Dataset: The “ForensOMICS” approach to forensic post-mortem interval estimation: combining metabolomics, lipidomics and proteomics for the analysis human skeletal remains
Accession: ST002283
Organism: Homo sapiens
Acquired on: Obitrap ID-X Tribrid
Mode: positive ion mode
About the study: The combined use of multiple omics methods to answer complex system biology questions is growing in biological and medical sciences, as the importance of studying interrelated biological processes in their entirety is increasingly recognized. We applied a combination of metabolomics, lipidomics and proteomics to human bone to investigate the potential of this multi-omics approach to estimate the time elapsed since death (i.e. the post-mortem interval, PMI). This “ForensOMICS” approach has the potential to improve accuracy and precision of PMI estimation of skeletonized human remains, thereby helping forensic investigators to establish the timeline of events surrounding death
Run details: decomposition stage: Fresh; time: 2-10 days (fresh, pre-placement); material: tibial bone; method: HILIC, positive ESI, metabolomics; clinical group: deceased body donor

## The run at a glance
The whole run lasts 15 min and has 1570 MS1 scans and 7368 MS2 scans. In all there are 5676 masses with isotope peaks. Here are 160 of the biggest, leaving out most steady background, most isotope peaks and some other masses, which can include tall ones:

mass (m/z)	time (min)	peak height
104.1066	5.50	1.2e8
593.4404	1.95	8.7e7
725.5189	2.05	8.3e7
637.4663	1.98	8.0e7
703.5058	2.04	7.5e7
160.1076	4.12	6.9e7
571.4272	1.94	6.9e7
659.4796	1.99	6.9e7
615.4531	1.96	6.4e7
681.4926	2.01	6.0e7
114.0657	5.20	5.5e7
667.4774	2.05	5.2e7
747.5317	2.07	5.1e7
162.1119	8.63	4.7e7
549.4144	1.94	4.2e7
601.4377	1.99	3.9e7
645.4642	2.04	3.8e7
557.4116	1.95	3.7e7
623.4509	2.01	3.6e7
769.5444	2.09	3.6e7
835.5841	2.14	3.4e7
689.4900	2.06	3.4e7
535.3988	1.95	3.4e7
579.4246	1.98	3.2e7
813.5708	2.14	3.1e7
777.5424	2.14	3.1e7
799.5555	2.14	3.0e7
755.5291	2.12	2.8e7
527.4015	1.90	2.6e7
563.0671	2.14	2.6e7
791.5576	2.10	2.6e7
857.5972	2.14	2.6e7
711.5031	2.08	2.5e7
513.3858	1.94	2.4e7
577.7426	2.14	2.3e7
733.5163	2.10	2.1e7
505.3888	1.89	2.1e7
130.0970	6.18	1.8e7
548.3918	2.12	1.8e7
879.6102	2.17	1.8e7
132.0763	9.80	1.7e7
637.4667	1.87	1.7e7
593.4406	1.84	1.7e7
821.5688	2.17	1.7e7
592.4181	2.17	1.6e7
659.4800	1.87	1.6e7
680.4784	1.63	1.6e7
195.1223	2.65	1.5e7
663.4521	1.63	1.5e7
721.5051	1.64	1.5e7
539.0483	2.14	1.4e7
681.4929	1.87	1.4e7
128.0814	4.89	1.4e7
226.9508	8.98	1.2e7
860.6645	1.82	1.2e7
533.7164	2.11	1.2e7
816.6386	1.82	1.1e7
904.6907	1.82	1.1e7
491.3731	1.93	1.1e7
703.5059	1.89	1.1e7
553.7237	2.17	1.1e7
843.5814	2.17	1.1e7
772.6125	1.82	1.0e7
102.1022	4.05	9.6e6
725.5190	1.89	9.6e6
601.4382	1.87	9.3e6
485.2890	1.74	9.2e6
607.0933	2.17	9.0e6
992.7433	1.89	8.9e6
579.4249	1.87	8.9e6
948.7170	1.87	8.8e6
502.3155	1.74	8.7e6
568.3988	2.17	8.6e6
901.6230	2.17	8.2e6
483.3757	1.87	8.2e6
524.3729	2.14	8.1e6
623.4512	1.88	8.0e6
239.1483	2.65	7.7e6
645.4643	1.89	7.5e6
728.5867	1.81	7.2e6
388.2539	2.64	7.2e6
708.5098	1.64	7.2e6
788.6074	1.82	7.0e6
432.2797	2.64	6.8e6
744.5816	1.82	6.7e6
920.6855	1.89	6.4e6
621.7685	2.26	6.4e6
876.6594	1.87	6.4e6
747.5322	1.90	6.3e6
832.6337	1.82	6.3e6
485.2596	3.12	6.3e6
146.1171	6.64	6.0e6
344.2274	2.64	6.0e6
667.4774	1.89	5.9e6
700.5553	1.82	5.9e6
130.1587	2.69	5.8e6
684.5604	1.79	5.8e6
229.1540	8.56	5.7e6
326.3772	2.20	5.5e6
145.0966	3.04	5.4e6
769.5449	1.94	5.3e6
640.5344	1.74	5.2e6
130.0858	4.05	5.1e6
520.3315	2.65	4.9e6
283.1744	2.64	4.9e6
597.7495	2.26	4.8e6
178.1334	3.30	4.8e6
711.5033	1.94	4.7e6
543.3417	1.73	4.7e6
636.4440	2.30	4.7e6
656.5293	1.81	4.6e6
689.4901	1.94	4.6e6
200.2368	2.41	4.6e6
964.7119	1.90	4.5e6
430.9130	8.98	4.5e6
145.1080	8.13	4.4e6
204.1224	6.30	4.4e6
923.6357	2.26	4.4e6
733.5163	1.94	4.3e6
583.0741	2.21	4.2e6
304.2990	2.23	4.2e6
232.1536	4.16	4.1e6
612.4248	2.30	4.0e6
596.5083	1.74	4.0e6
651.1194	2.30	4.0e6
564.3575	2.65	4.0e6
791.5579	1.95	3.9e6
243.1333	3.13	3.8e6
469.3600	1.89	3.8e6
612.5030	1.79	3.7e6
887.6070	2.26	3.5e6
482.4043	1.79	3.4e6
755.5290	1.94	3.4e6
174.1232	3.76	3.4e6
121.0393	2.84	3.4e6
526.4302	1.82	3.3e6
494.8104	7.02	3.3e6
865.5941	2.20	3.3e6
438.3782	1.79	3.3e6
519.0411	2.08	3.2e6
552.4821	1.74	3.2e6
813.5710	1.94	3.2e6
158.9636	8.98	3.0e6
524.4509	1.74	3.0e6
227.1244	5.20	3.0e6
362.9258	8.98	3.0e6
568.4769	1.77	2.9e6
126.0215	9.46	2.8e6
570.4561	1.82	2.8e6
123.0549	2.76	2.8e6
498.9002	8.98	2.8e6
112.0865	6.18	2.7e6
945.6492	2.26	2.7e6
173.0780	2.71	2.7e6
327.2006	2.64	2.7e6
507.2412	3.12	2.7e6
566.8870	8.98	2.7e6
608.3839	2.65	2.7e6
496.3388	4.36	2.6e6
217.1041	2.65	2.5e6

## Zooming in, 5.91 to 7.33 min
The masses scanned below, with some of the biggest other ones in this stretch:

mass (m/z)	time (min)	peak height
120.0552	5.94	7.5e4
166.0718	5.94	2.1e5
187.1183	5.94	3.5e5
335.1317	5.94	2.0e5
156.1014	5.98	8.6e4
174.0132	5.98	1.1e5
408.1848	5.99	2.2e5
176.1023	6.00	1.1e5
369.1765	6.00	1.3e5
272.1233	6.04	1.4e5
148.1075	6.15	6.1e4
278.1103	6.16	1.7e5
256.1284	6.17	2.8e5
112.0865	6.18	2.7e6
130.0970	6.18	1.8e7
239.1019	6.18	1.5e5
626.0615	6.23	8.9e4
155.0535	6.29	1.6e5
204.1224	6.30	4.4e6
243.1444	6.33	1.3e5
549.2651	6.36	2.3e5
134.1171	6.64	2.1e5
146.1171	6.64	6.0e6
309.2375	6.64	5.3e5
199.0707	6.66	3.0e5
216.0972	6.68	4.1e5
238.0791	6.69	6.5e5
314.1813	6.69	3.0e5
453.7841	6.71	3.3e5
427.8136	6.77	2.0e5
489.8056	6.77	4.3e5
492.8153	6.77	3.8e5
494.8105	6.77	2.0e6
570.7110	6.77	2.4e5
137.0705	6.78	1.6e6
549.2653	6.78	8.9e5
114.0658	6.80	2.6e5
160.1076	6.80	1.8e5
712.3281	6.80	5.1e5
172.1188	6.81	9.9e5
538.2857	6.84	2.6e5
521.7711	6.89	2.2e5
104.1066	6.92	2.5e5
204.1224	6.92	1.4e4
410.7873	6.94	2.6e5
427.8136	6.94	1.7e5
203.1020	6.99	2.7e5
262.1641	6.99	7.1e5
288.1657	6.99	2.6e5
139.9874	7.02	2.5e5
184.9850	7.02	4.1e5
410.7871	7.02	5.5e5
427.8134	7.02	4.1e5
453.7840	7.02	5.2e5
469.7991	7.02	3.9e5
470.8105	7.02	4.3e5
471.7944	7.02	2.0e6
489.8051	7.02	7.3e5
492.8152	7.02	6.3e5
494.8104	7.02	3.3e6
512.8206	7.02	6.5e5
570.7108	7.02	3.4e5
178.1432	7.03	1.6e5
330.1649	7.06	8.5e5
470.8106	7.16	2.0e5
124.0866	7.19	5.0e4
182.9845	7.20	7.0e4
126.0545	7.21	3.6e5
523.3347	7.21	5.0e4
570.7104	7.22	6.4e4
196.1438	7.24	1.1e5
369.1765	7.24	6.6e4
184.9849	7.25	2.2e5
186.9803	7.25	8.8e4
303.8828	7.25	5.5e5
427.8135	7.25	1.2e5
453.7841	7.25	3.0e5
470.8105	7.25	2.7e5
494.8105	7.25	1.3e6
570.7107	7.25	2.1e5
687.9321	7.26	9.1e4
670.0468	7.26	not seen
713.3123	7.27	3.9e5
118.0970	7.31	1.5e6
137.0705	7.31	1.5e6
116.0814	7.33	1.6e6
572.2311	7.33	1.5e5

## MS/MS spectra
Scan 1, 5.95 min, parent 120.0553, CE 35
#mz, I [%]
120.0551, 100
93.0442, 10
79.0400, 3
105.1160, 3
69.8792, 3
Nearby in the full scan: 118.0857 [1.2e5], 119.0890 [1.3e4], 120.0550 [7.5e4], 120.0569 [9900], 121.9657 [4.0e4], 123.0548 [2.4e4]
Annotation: Likely formula C6H5N3 ([M+H]+, ion C6H6N3+). Estimated probability 0.96.
Structure candidates for C6H5N3 [M+H]+, most likely first:
  1H-imidazo[4,5-b]pyridine, c1cnc2nc[nH]c2c1: 34%
  Pyrazolopyrimidine, c1cnc2ccnn2c1: 8%
  not listed: 58%
Peak formulas, by exact mass:
  93.0442: C5H5N2+ loss of HCN
  120.0551: precursor

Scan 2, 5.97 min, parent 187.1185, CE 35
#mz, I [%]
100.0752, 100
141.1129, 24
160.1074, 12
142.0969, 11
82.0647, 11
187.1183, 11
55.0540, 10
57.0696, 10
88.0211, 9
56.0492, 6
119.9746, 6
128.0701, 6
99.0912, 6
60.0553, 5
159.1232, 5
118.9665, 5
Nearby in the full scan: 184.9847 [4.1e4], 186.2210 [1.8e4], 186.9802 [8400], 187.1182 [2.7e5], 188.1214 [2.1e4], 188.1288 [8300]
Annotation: The ion is C7H15N4O2+. Estimated probability 0.95.
Peak formulas, by exact mass:
  55.0540: C4H7+
  56.0492: C3H6N+
  57.0696: C4H9+
  82.0647: C5H8N+
  99.0912: C5H11N2+ loss of C2H4N2O2
  100.0752: C5H10NO+ loss of C2H5N3O
  128.0701: C6H10NO2+ loss of CH5N3
  141.1129: C6H13N4+ loss of CH2O2
  142.0969: C6H12N3O+ loss of CH3NO
  159.1232: C6H15N4O+ loss of CO
  160.1074: C6H14N3O2+ loss of HCN
  187.1183: precursor

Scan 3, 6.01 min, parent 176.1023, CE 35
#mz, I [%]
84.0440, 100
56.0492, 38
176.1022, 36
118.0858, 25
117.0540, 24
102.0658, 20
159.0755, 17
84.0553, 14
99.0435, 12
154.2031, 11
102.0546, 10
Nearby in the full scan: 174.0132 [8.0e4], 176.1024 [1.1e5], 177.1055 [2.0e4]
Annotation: Likely formula C6H13N3O3 ([M+H]+, ion C6H14N3O3+). Estimated probability 0.97. Likely class: Carboxylic acids and derivatives.
Structure candidates for C6H13N3O3 [M+H]+, most likely first:
  COC(=O)CC(O)CN=C(N)N (in silico): 13%
  not listed: 87%
Peak formulas, by exact mass:
  56.0492: C3H6N+
  84.0440: C4H6NO+ loss of C2H8N2O2
  84.0553: C3H6N3+ loss of C3H8O3
  99.0435: C5H7O2+ loss of CH7N3O
  102.0546: C4H8NO2+ loss of C2H6N2O
  102.0658: C3H8N3O+ loss of C3H6O2
  117.0540: C5H9O3+ loss of CH5N3
  118.0858: C5H12NO2+ loss of CH2N2O
  159.0755: C6H11N2O3+ loss of NH3
  176.1022: precursor

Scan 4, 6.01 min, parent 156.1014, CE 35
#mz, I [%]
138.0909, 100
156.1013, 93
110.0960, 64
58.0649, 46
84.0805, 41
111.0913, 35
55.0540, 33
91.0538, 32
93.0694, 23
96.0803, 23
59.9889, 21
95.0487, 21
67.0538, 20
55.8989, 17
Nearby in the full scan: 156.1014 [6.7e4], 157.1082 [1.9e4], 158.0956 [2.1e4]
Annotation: The ion is C8H14NO2+. Estimated probability 0.99.
Peak formulas, by exact mass:
  55.0540: C4H7+
  58.0649: C3H8N+ loss of C5H6O2
  67.0538: C5H7+ loss of C3H7NO2
  84.0805: C5H10N+ loss of C3H4O2
  91.0538: C7H7+
  93.0694: C7H9+ loss of CH5NO2
  95.0487: C6H7O+ loss of C2H7NO
  96.0803: C6H10N+ loss of C2H4O2
  110.0960: C7H12N+ loss of CH2O2
  138.0909: C8H12NO+ loss of H2O
  156.1013: precursor

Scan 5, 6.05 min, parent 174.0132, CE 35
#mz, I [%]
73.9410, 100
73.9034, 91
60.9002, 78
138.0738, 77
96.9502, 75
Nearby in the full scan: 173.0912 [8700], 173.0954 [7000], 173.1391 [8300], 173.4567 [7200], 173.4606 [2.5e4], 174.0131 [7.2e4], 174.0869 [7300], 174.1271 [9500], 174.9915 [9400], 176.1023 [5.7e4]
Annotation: Reads as inorganic or metal-containing ion. Estimated probability 0.65.

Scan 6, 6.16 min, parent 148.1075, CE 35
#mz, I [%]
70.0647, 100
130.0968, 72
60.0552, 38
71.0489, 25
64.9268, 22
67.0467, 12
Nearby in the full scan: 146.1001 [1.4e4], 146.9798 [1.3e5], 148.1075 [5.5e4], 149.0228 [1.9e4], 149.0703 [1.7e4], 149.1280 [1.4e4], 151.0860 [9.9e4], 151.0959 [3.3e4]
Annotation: Likely 2-(4,4-dihydroxybutyl)guanidine, NC(N)=NCCCC(O)O (C5H13N3O2, [M+H]+). Estimated probability 0.70. Likely class: Organonitrogen compounds.
Structure candidates for C5H13N3O2 [M+H]+, most likely first:
  2-(4,4-dihydroxybutyl)guanidine, NC(N)=NCCCC(O)O: 70%
  not listed: 30%
Peak formulas, by exact mass:
  70.0647: C4H8N+ loss of CH6N2O2
  71.0489: C4H7O+ loss of CH7N3O
  130.0968: C5H12N3O+ loss of H2O

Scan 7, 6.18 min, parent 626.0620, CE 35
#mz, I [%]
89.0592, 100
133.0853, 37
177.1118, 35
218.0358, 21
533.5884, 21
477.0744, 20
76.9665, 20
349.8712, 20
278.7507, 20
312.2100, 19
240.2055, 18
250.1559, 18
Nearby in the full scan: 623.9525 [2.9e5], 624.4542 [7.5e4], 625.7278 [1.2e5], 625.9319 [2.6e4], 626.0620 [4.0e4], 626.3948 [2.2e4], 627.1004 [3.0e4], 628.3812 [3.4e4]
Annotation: Not annotated. The spectrum may be mixed.

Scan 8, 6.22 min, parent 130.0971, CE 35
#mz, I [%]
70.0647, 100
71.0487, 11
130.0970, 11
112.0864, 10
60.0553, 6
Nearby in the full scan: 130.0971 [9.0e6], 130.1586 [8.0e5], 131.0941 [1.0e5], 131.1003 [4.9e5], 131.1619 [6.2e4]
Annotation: Elutes with scan 6, and the two masses fit one molecule, C5H13N3O2, as [M+H]+ there and [M+H-H2O]+ here. That would make the ion C5H12N3O+.
Peak formulas, by exact mass:
  70.0647: C4H8N+ loss of CH4N2O
  71.0487: C4H7O+ loss of CH5N3
  112.0864: C5H10N3+ loss of H2O
  130.0970: precursor

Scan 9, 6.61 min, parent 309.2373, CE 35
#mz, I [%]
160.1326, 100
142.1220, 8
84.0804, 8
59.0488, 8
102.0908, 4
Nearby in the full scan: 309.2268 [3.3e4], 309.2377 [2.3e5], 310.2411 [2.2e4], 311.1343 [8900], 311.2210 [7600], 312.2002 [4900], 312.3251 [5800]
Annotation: Likely formula C14H32N2O5 ([M+H]+, ion C14H33N2O5+). Estimated probability 0.96. Likely class: Organonitrogen compounds.
Structure candidates for C14H32N2O5 [M+H]+, most likely first:
  CC(O)CN(CC[N+]([O-])(CC(C)O)CC(C)O)CC(C)O (in silico): 12%
  CC(O)CN(CCN(CC(C)O)CC(O)CO)CC(C)O (in silico): 6%
  not listed: 82%
Peak formulas, by exact mass:
  59.0488: C3H7O+
  84.0804: C5H10N+
  102.0908: C5H12NO+
  142.1220: C8H16NO+
  160.1326: C8H18NO2+

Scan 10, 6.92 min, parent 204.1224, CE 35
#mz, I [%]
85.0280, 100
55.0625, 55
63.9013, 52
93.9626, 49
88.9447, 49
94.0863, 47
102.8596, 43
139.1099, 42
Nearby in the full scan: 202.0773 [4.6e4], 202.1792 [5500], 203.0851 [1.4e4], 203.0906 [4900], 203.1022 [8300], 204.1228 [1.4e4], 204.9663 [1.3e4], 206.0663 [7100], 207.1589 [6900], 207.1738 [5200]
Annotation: The ion is C9H18NO4+. Some main peaks are unassigned, so the spectrum may be mixed.

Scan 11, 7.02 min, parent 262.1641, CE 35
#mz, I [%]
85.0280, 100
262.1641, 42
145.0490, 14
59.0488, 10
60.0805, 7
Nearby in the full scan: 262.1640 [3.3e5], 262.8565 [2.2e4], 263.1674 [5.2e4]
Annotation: CAR 5:0;O, C12H23NO5, [M+H]+; acylcarnitine by its class-specific fragments.
Peak formulas, by exact mass:
  59.0488: C3H7O+
  60.0805: C3H10N+
  85.0280: C4H5O2+
  145.0490: C6H9O4+
  262.1641: precursor

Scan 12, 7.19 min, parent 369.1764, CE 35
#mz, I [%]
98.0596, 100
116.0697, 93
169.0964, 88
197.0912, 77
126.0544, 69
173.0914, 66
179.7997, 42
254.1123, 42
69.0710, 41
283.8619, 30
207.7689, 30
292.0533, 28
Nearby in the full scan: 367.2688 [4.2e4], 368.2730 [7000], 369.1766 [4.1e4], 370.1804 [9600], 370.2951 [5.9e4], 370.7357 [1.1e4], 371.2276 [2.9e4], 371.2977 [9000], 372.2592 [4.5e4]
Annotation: Likely formula C16H24N4O6 ([M+H]+, ion C16H25N4O6+). Estimated probability 0.92.
Structure candidates for C16H24N4O6 [M+H]+, most likely first:
  CC(NC(=O)C1CCCN1C=O)C(=O)NCC(=O)N1CCCC1C(=O)O (in silico): 22%
  not listed: 78%
Peak formulas, by exact mass:
  98.0596: C5H8NO+
  116.0697: C5H10NO2+
  126.0544: C6H8NO2+
  169.0964: C8H13N2O2+
  173.0914: C7H13N2O3+
  197.0912: C9H13N2O3+
  254.1123: C11H16N3O4+

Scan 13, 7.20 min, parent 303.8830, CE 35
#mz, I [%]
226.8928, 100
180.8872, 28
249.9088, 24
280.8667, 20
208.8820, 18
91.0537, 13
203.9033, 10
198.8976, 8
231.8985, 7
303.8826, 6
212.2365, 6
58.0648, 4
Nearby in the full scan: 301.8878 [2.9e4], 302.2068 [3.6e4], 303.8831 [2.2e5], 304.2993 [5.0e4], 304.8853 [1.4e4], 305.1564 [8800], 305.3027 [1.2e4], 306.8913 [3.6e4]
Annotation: Reads as inorganic or metal-containing ion. Estimated probability 0.80.

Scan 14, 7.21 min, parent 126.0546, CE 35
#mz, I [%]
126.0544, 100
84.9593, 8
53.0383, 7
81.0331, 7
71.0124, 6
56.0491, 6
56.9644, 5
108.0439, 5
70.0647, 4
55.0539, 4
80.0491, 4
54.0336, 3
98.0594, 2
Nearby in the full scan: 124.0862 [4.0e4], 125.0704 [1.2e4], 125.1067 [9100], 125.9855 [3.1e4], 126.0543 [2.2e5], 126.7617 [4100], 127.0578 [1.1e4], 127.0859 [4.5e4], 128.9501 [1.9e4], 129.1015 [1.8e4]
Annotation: Likely formula C6H7NO2 ([M+H]+, ion C6H8NO2+). Estimated probability 0.77.
Structure candidates for C6H7NO2 [M+H]+, most likely first:
  2-methyl-4H-1,4-oxazepin-5-one, CC1=CNC(=O)C=CO1: 5%
  5-hydroxy-2-methyl-3H-pyridin-4-one, CC1=NC=C(O)C(=O)C1: 4%
  5-hydroxy-6-methyl-3H-pyridin-4-one, CC1=C(O)C(=O)CC=N1: 3%
  not listed: 88%
Peak formulas, by exact mass:
  53.0383: C4H5+ loss of C2H3NO2
  54.0336: C3H4N+ loss of C3H4O2
  55.0539: C4H7+ loss of C2HNO2
  56.0491: C3H6N+ loss of C3H2O2
  70.0647: C4H8N+ loss of C2O2
  71.0124: C3H3O2+ loss of C3H5N
  80.0491: C5H6N+ loss of CH2O2
  81.0331: C5H5O+ loss of CH3NO
  98.0594: C5H8NO+ loss of CO
  108.0439: C6H6NO+ loss of H2O
  126.0544: precursor

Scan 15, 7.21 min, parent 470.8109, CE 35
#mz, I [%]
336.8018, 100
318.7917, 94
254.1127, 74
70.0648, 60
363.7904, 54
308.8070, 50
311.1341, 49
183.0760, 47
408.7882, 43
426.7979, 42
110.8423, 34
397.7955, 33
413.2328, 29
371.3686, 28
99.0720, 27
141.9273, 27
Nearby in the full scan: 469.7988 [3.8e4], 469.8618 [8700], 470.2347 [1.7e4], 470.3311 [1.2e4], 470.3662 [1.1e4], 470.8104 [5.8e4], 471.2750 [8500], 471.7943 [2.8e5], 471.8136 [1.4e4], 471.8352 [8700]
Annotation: Reads as inorganic or metal-containing ion. Estimated probability 0.80.

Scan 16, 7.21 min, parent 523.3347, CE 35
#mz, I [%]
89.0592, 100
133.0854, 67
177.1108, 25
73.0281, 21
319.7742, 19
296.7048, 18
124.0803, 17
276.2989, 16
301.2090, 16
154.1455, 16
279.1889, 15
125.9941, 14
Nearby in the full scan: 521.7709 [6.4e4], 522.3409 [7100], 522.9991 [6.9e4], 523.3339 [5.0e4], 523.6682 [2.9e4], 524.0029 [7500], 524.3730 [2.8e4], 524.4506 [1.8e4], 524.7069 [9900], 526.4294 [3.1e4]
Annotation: Not annotated. The spectrum may be mixed.

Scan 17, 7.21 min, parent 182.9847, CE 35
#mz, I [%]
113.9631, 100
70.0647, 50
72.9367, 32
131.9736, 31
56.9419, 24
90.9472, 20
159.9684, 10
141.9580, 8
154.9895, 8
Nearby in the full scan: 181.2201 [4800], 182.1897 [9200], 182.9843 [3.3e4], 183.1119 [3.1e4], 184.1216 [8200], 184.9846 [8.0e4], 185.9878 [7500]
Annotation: Reads as inorganic or metal-containing ion. Estimated probability 0.80.

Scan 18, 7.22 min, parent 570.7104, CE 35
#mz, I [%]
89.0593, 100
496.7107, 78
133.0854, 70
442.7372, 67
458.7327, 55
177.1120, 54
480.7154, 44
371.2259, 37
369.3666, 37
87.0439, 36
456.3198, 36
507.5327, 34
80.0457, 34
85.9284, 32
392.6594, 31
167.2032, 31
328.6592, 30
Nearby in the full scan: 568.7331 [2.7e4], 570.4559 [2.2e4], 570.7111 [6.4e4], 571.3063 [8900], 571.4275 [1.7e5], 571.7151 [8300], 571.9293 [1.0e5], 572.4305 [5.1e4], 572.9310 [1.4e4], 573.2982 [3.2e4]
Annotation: Reads as inorganic or metal-containing ion. This scan alone may not settle the call. Estimated probability 0.78.

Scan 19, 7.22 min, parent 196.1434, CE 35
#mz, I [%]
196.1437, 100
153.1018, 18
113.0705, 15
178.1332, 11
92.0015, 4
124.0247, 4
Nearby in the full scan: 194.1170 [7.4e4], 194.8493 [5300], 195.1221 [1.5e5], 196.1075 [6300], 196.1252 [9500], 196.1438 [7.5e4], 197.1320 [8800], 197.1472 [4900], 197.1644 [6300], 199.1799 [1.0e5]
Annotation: Likely formula C10H17N3O ([M+H]+, ion C10H18N3O+). Estimated probability 0.90.
Peak formulas, by exact mass:
  113.0705: C5H9N2O+ loss of C5H9N
  153.1018: C8H13N2O+ loss of C2H5N
  178.1332: C10H16N3+ loss of H2O
  196.1437: precursor

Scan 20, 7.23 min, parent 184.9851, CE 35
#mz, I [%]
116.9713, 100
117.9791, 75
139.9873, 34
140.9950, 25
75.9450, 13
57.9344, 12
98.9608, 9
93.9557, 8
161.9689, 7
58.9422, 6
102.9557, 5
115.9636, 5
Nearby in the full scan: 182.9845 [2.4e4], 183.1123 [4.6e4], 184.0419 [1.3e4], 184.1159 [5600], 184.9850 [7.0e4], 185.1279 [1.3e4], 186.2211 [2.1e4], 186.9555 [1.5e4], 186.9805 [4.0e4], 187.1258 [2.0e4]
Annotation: Reads as inorganic or metal-containing ion. Estimated probability 0.80.

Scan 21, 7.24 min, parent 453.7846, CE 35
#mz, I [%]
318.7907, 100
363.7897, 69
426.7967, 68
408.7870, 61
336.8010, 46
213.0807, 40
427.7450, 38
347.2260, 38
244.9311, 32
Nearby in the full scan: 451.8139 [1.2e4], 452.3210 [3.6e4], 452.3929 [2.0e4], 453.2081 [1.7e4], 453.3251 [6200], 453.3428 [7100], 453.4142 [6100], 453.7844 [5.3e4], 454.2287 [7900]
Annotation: Reads as inorganic or metal-containing ion. Estimated probability 0.80.

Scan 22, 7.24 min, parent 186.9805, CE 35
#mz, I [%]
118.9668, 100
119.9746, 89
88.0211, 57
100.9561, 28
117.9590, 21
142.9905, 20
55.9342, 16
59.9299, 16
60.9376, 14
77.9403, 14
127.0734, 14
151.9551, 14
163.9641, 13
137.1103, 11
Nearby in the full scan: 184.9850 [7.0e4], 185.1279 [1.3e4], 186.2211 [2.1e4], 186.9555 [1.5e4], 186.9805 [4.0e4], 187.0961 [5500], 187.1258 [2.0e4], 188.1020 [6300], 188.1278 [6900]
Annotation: Reads as inorganic or metal-containing ion. Estimated probability 0.80. The spectrum may be mixed.

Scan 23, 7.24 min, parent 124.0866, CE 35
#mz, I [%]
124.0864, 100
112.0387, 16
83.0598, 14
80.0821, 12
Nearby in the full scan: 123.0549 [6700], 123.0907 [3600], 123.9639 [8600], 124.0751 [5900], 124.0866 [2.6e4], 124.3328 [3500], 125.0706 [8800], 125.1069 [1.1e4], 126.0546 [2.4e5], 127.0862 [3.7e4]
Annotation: Tentative composition C6H10N3+.

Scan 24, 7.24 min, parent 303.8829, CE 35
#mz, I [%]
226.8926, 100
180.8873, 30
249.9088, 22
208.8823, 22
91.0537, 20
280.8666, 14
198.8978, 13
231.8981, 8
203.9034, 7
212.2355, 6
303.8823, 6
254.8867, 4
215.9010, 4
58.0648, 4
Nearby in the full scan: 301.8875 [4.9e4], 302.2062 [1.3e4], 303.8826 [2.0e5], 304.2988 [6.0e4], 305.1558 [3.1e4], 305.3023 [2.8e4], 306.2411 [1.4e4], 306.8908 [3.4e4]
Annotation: Reads as inorganic or metal-containing ion. Estimated probability 0.80.

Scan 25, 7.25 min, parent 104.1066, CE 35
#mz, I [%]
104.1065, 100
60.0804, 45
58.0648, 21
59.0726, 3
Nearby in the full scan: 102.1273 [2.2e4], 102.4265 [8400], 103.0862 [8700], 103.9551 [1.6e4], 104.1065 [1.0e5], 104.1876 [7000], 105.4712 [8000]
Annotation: Tentatively Choline, C[N+](C)(C)CCO (C5H14NO, [M]+). Estimated probability 0.58. Likely class: Organonitrogen compounds.
Structure candidates for C5H14NO [M]+, most likely first:
  Choline, C[N+](C)(C)CCO: 58%
  not listed: 42%
Peak formulas, by exact mass:
  58.0648: C3H8N+ loss of C2H6O
  60.0804: C3H10N+ loss of C2H4O
  104.1065: precursor

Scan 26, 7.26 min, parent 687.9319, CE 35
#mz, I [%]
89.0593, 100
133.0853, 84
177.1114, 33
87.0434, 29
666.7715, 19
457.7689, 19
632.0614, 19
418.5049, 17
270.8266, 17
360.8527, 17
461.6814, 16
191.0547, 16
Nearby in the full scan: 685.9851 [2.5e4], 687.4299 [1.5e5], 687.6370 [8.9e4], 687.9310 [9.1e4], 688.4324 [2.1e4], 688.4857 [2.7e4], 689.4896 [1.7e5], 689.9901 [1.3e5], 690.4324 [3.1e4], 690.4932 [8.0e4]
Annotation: No annotation. The spectrum may be mixed.

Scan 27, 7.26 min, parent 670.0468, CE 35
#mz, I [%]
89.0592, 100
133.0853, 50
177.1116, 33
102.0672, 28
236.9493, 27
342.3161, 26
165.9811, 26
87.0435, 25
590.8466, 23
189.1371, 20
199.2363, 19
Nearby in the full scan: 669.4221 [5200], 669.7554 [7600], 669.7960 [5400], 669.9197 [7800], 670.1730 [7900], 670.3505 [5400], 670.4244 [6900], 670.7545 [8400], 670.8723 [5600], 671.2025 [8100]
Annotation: Not annotated.

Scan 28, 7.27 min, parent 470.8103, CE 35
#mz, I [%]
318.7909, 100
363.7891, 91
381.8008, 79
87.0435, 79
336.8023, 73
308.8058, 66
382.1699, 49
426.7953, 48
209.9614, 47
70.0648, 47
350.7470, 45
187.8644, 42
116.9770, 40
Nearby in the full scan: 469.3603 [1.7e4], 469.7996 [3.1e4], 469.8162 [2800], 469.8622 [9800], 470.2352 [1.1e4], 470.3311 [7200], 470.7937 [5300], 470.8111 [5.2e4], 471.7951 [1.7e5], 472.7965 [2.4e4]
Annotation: Reads as inorganic or metal-containing ion. Estimated probability 0.65.

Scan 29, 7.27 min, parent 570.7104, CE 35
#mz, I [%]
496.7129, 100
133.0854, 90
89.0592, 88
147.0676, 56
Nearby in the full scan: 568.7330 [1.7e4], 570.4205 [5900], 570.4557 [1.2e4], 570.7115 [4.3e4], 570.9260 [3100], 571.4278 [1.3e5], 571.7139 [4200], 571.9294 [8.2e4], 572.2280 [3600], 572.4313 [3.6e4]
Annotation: Reads as inorganic or metal-containing ion. This scan alone may not settle the call. Estimated probability 0.78.

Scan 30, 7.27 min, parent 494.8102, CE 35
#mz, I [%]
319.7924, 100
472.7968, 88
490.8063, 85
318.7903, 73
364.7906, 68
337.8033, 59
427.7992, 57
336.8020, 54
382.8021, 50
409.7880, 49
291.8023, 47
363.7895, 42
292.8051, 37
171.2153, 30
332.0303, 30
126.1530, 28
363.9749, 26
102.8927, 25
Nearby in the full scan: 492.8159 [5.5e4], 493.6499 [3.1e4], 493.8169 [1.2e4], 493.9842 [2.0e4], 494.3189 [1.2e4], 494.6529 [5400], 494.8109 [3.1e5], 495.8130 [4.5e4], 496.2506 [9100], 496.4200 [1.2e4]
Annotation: Reads as inorganic or metal-containing ion. Estimated probability 0.80.

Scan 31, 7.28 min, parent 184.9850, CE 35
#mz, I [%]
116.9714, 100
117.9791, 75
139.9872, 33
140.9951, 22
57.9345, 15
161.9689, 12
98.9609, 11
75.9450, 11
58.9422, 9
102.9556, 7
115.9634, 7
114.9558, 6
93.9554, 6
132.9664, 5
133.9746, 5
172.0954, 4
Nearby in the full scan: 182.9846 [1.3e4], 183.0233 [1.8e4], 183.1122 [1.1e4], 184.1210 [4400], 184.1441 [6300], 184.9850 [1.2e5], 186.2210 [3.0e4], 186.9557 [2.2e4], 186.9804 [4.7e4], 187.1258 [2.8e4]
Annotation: Reads as inorganic or metal-containing ion. Estimated probability 0.80.

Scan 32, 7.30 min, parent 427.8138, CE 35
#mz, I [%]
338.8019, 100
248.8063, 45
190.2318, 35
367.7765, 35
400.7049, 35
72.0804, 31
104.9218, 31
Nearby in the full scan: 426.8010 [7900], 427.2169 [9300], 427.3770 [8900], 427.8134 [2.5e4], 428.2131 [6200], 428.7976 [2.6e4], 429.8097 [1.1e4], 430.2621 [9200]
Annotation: Reads as inorganic or metal-containing ion. Estimated probability 0.65.

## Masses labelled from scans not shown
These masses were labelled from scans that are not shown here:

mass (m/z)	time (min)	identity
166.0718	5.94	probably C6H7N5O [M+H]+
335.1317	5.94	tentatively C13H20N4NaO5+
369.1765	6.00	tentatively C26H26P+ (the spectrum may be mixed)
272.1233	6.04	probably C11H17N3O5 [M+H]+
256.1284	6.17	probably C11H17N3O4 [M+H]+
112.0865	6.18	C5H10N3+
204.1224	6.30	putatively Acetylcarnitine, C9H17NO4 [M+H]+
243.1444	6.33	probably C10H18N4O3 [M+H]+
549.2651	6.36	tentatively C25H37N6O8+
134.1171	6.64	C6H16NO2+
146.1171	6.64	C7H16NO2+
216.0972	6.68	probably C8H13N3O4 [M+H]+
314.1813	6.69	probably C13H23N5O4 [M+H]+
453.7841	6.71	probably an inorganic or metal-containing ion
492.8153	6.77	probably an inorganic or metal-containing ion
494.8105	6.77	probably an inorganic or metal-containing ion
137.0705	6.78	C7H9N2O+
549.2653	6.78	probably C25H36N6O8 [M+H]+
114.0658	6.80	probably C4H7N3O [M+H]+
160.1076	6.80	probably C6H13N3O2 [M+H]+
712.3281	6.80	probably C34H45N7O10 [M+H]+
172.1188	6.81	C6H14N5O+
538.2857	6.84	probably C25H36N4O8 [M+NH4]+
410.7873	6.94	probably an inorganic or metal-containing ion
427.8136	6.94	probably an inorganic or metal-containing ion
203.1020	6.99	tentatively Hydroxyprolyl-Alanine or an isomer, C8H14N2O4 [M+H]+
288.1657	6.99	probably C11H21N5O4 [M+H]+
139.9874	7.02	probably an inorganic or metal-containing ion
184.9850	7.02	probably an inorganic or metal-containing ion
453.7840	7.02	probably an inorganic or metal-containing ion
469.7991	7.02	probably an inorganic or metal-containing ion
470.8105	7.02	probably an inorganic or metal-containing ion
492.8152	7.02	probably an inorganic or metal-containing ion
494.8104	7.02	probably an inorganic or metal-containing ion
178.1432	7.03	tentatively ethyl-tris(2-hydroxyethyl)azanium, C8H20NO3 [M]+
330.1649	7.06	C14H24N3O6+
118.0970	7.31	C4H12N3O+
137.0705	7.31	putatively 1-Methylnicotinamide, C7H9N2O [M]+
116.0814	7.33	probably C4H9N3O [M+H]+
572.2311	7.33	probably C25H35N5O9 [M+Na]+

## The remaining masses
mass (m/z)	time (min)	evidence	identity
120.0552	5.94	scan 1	probably C6H5N3 [M+H]+
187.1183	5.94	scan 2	C7H15N4O2+
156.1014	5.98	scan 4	C8H14NO2+
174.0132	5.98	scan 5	probably an inorganic or metal-containing ion
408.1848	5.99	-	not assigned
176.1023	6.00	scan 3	probably C6H13N3O3 [M+H]+
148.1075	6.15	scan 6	likely 2-(4,4-dihydroxybutyl)guanidine, C5H13N3O2 [M+H]+
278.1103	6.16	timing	probably [M+Na]+ of the molecule that gives 256.1284 (C11H17N3O4)
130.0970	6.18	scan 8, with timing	probably [M+H-H2O]+ of the molecule that gives 148.1075 (likely 2-(4,4-dihydroxybutyl)guanidine)
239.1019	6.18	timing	probably [M+H-NH3]+ of the molecule that gives 256.1284 (C11H17N3O4)
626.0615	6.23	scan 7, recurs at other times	not assigned (perhaps background, or a peak's tail)
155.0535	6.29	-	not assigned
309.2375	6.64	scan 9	probably C14H32N2O5 [M+H]+
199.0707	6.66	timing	probably [M+H-NH3]+ of the molecule that gives 216.0972 (C8H13N3O4)
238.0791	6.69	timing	probably [M+Na]+ of the molecule that gives 216.0972 (C8H13N3O4)
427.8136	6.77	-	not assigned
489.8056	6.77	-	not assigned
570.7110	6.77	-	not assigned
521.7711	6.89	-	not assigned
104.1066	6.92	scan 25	tentatively Choline, C5H14NO [M]+
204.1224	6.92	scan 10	probably C9H18NO4+ (the spectrum may be mixed)
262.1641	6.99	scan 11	CAR 5:0;O, C12H23NO5 [M+H]+
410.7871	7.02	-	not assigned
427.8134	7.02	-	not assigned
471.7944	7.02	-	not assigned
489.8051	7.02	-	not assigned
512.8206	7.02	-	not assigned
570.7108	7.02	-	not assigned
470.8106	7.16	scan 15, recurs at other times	probably an inorganic or metal-containing ion (perhaps background, or a peak's tail)
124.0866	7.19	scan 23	tentatively C6H10N3+
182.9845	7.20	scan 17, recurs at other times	probably an inorganic or metal-containing ion (perhaps background, or a peak's tail)
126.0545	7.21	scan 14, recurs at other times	probably C6H7NO2 [M+H]+ (perhaps background, or a peak's tail)
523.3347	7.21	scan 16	not assigned
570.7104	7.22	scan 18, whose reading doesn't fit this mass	not assigned
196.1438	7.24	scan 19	probably C10H17N3O [M+H]+
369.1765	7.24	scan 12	probably C16H24N4O6 [M+H]+
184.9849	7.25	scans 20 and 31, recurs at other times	probably an inorganic or metal-containing ion (perhaps background, or a peak's tail)
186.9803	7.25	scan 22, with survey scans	probably an isotope peak of 184.9849
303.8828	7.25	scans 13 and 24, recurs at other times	probably an inorganic or metal-containing ion (perhaps background, or a peak's tail)
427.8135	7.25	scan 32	probably an inorganic or metal-containing ion
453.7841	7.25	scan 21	probably an inorganic or metal-containing ion
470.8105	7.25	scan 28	probably an inorganic or metal-containing ion
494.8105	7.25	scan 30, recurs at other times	probably an inorganic or metal-containing ion (perhaps background, or a peak's tail)
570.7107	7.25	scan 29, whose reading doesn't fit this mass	not assigned
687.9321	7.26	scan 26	not assigned
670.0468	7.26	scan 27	not assigned
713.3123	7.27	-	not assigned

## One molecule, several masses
- At 6.15 min, 2 masses probably come from one molecule, likely 2-(4,4-dihydroxybutyl)guanidine (C5H13N3O2): 148.1075 [M+H]+ and 130.0970 [M+H-H2O]+.
- At 6.17 min, 3 masses probably come from one molecule, C11H17N3O4: 256.1284 [M+H]+, 278.1103 [M+Na]+ and 239.1019 [M+H-NH3]+.
- At 6.68 min, 3 masses probably come from one molecule, C8H13N3O4: 216.0972 [M+H]+, 238.0791 [M+Na]+ and 199.0707 [M+H-NH3]+.